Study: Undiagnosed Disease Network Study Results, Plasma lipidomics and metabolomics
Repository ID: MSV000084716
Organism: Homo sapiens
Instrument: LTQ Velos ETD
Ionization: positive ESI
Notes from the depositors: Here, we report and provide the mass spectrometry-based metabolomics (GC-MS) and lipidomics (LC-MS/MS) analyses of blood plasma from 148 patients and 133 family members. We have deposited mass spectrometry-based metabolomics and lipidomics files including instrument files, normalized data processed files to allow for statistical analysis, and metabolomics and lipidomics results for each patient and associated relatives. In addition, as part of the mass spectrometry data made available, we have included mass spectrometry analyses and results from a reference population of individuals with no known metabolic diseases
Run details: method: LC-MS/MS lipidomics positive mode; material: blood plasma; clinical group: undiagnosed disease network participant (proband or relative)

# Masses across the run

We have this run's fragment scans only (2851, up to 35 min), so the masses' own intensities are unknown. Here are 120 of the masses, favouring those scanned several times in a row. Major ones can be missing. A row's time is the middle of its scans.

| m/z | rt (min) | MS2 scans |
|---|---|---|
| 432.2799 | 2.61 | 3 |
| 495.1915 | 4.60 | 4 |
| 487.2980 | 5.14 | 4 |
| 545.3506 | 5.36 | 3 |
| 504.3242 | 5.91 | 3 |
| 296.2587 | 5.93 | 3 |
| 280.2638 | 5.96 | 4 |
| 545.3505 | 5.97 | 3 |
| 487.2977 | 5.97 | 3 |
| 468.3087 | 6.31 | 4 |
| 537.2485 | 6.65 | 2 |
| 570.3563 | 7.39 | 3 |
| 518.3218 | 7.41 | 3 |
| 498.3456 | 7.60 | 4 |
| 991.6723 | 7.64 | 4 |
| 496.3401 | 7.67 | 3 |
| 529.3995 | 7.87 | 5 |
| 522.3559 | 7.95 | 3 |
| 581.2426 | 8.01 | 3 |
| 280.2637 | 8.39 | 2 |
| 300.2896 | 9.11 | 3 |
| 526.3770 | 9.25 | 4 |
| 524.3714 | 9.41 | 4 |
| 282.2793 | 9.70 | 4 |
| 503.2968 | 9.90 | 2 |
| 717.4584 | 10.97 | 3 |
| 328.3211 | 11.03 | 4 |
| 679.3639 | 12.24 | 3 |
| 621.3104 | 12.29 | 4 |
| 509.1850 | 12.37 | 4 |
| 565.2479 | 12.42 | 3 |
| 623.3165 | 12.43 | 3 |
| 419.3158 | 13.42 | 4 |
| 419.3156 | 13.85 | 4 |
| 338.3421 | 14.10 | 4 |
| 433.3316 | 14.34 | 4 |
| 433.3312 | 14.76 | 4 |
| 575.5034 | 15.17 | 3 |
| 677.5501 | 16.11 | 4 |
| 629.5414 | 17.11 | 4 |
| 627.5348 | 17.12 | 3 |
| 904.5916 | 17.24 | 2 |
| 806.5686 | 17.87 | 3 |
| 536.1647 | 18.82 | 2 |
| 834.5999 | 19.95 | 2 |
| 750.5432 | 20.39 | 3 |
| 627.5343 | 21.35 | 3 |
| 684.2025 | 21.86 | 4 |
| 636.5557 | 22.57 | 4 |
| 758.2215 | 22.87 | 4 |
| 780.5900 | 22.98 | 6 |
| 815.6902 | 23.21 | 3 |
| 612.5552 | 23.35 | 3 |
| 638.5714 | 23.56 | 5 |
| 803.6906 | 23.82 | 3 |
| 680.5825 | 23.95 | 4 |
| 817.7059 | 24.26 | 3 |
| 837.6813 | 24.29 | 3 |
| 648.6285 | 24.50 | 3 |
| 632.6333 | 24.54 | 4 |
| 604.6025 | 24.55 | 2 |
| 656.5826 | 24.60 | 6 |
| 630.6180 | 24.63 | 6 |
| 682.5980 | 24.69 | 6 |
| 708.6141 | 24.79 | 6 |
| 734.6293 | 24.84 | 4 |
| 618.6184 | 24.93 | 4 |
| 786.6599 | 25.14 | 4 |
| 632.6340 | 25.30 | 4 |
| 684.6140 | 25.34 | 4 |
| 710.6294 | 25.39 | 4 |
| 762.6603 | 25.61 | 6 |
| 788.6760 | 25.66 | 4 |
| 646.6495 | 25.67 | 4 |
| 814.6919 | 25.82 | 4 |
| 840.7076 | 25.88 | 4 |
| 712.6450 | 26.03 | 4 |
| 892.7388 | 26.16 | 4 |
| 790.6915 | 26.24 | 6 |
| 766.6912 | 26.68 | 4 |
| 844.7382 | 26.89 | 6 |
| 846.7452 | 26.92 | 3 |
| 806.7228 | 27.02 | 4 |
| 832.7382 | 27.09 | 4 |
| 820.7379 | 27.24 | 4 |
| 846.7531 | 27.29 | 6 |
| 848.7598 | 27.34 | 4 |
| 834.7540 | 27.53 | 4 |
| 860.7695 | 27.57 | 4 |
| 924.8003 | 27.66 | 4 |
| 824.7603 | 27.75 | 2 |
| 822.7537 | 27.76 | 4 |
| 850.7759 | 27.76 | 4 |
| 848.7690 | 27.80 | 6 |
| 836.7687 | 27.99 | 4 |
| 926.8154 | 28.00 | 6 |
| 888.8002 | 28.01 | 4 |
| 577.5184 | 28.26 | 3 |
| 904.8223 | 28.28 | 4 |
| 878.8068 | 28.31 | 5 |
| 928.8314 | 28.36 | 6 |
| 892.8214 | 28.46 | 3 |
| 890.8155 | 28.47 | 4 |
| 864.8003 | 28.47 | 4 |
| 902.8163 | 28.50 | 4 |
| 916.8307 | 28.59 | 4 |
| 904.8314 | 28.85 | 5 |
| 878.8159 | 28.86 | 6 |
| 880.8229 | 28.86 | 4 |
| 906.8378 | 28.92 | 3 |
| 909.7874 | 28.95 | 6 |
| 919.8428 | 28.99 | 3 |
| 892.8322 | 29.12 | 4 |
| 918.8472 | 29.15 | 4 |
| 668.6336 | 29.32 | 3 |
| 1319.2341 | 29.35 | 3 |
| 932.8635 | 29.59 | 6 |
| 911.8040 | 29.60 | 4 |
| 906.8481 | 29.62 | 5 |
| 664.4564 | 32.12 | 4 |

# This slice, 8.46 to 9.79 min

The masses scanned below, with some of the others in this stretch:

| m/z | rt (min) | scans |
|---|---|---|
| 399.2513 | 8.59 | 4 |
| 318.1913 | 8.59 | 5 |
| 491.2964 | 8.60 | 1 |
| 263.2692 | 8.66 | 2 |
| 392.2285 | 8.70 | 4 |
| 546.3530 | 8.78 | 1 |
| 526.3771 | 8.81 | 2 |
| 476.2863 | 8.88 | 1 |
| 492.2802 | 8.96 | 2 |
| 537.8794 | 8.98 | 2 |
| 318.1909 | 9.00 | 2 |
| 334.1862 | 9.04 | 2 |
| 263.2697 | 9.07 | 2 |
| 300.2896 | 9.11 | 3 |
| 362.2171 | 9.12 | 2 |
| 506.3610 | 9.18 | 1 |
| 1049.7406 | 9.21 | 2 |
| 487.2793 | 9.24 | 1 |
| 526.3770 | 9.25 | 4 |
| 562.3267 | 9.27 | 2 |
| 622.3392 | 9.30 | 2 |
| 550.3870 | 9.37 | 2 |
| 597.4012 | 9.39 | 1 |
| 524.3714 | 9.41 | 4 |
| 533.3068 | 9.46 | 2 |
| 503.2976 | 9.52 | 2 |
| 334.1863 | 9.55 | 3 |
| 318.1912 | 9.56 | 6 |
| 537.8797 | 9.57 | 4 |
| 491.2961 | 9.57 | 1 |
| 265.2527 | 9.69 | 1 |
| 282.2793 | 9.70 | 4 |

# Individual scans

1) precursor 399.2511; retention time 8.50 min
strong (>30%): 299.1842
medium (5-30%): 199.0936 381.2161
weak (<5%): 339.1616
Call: Composition C18H40O7P+; not identified further. This scan alone may not settle the call.

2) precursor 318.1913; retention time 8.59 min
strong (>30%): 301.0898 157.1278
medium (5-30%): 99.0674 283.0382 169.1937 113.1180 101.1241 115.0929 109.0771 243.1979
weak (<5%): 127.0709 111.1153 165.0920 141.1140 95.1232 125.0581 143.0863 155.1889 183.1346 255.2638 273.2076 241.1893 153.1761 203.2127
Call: Composition C15H28NO6+; not identified further. This scan alone may not settle the call. Much of the strong signal is not assigned to this ion.

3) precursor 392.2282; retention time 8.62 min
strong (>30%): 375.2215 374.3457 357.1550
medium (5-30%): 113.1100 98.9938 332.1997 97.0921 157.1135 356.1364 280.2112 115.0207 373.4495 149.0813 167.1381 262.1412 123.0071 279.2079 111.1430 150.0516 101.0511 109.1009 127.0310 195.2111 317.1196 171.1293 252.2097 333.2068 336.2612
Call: Tentative composition C18H34NO8+. This scan alone may not settle the call.

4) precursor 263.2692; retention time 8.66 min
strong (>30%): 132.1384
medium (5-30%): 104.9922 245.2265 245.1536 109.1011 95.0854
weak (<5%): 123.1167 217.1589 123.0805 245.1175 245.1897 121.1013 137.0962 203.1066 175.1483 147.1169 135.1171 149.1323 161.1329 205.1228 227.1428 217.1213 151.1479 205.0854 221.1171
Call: Tentative composition C14H35N2O2+. Estimated probability 0.74.
Annotated peaks: 132.1384 = C7H18NO+; 123.1167 = C9H15+; 109.1011 = C8H13+; 95.0854 = C7H11+

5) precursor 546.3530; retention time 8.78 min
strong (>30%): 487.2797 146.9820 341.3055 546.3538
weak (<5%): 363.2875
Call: Likely the lipid LPC 18:0 (C26H54NO7P, [M+Na]+). Estimated probability 0.74.
Annotated peaks: 546.3538 = C26H54NNaO7P+ (precursor); 487.2797 = C23H45NaO7P+; 341.3055 = C21H41O3+; 146.9820 = C2H5NaO4P+

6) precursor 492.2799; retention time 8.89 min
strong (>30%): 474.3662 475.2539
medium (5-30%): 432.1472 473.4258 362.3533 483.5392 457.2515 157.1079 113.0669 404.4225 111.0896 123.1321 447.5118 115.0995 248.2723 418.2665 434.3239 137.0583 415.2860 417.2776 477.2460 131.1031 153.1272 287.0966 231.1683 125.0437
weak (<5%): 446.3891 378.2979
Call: Precursor loses NH3 to 475.2539. By mass alone: 157.1079 C6H13N4O+.

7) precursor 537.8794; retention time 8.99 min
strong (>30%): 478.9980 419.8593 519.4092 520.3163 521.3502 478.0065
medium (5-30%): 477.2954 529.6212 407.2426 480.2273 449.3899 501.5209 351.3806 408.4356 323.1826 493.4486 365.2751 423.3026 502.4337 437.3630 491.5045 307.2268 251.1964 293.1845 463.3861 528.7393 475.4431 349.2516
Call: Likely inorganic or metal-containing ion. This scan alone may not settle the call. Estimated probability 0.78.

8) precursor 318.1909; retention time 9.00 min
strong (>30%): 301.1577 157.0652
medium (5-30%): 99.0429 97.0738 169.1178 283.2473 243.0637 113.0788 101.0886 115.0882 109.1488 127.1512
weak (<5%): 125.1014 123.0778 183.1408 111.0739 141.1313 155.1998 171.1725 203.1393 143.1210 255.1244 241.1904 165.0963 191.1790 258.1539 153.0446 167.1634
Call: Composition C15H28NO6+; not identified further. This scan alone may not settle the call.

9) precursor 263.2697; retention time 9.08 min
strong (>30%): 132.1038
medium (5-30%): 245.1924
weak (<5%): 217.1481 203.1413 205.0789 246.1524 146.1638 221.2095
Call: Tentative composition C14H35N2O2+. This scan alone may not settle the call. Much of the strong signal is not assigned to this ion.

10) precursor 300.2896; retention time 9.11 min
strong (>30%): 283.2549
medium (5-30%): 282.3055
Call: Composition C18H38NO2+; not identified further. Much of the strong signal is not assigned to this ion.

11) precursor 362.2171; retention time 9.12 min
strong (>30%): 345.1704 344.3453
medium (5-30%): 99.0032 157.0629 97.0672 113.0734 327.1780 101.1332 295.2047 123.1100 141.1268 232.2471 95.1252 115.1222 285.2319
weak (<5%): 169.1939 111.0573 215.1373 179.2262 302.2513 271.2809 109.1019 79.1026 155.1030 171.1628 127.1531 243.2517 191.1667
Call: Composition C17H32NO7+; not identified further. This scan alone may not settle the call.

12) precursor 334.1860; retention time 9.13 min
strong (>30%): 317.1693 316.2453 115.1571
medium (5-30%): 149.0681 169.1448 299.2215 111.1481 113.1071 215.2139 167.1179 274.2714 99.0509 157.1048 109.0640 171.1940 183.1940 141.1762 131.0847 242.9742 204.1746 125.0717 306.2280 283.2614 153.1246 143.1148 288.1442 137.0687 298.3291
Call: By mass alone: 169.1448 C8H17N4+, 167.1179 C9H15N2O+, 125.0717 C6H9N2O+, 113.1071 C6H13N2+.

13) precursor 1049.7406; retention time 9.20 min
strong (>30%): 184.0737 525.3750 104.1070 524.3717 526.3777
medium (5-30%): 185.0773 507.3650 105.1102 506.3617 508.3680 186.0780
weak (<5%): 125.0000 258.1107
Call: Composition C52H109N2O14P2+; not identified further. What was isolated is the M+2 isotope of that ion. Estimated probability 0.91.

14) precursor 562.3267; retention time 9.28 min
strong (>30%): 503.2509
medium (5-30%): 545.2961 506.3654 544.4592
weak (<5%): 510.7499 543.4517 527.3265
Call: Composition C26H54KNO7P+; not identified further. This scan alone may not settle the call.

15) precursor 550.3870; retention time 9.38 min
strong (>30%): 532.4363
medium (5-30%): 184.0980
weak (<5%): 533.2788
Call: Composition C28H57NO7P+; not identified further. This scan alone may not settle the call. Much of the strong signal is not assigned to this ion.

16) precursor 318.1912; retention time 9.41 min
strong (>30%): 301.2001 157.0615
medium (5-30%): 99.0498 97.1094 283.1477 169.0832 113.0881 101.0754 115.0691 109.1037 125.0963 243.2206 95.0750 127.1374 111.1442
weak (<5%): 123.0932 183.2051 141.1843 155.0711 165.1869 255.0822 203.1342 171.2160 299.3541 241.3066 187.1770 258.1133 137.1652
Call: Composition C15H28NO6+; not identified further. This scan alone may not settle the call. Much of the strong signal is not assigned to this ion.

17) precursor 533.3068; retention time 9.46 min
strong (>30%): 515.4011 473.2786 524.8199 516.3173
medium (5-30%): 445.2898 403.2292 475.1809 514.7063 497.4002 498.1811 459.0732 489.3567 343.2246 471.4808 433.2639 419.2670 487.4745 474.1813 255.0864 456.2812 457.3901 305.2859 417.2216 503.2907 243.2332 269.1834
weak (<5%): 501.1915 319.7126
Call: Tentative composition C28H46NaO8+. This scan alone may not settle the call.

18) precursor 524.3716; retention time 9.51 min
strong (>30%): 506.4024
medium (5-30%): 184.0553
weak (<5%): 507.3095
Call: Composition C26H55NO7P+; not identified further. This scan alone may not settle the call. Much of the strong signal is not assigned to this ion.

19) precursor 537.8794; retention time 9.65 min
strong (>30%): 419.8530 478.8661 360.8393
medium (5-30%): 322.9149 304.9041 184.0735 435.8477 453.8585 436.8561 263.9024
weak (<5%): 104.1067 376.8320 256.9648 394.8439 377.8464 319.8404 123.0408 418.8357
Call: Likely inorganic or metal-containing ion. Estimated probability 0.80.

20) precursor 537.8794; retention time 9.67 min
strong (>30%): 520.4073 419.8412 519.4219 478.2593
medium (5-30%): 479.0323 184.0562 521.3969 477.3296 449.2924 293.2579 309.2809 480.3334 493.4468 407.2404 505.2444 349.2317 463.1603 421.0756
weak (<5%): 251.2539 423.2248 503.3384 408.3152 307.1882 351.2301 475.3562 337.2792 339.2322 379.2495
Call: Likely inorganic or metal-containing ion. This scan alone may not settle the call. Estimated probability 0.78.

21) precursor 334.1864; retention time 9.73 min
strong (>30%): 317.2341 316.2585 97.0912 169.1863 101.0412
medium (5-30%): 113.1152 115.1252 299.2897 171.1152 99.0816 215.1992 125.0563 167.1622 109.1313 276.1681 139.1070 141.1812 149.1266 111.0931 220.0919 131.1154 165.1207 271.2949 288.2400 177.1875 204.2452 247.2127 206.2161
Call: Composition C15H28NO7+; not identified further. This scan alone may not settle the call.

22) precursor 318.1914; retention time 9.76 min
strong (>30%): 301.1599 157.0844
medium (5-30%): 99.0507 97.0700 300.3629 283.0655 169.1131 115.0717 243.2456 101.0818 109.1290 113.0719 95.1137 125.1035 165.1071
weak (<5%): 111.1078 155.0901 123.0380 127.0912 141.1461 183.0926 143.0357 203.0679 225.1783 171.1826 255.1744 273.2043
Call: Tentative composition C15H28NO6+. This scan alone may not settle the call. Much of the strong signal is not assigned to this ion.

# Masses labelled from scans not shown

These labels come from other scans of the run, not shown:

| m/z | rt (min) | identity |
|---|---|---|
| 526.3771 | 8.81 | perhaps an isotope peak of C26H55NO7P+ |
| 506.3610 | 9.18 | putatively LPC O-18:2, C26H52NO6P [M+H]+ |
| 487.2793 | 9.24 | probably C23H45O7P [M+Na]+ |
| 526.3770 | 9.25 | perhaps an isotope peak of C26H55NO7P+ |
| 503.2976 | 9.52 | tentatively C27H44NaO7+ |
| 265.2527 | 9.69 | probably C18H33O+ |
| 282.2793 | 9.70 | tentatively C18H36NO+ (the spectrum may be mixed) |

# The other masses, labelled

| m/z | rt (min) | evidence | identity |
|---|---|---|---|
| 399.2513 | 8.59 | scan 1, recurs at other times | probably C18H40O7P+ (perhaps background, or a peak's tail) |
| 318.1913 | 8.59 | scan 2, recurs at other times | probably C15H28NO6+ (the spectrum may be mixed) (perhaps background, or a peak's tail) |
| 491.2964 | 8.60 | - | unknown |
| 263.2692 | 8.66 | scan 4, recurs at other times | tentatively C14H35N2O2+ (perhaps background, or a peak's tail) |
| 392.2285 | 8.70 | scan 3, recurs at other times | tentatively C18H34NO8+ (perhaps background, or a peak's tail) |
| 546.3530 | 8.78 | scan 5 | likely LPC 18:0, C26H54NO7P [M+Na]+ |
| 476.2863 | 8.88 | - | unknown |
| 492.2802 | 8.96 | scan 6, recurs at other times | unknown (perhaps background, or a peak's tail) |
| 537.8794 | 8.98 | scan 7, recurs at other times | probably an inorganic or metal-containing ion (perhaps background, or a peak's tail) |
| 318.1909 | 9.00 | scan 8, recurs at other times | probably C15H28NO6+ (perhaps background, or a peak's tail) |
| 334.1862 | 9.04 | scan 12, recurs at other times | unknown (perhaps background, or a peak's tail) |
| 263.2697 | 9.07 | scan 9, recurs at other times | tentatively C14H35N2O2+ (the spectrum may be mixed) (perhaps background, or a peak's tail) |
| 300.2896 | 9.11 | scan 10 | probably C18H38NO2+ (the spectrum may be mixed) |
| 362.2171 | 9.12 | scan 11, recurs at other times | probably C17H32NO7+ (perhaps background, or a peak's tail) |
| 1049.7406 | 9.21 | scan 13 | perhaps an isotope peak of C52H109N2O14P2+ |
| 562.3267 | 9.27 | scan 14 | probably C26H54KNO7P+ |
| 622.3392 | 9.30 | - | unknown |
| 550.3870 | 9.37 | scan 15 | probably C28H57NO7P+ (the spectrum may be mixed) |
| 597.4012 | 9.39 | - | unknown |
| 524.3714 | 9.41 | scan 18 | probably C26H55NO7P+ (the spectrum may be mixed) |
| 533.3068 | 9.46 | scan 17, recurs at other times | tentatively C28H46NaO8+ (perhaps background, or a peak's tail) |
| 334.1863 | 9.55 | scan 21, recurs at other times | probably C15H28NO7+ (perhaps background, or a peak's tail) |
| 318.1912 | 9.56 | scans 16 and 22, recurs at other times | probably C15H28NO6+ (the spectrum may be mixed) (perhaps background, or a peak's tail) |
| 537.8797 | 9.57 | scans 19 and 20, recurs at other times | probably an inorganic or metal-containing ion (perhaps background, or a peak's tail) |
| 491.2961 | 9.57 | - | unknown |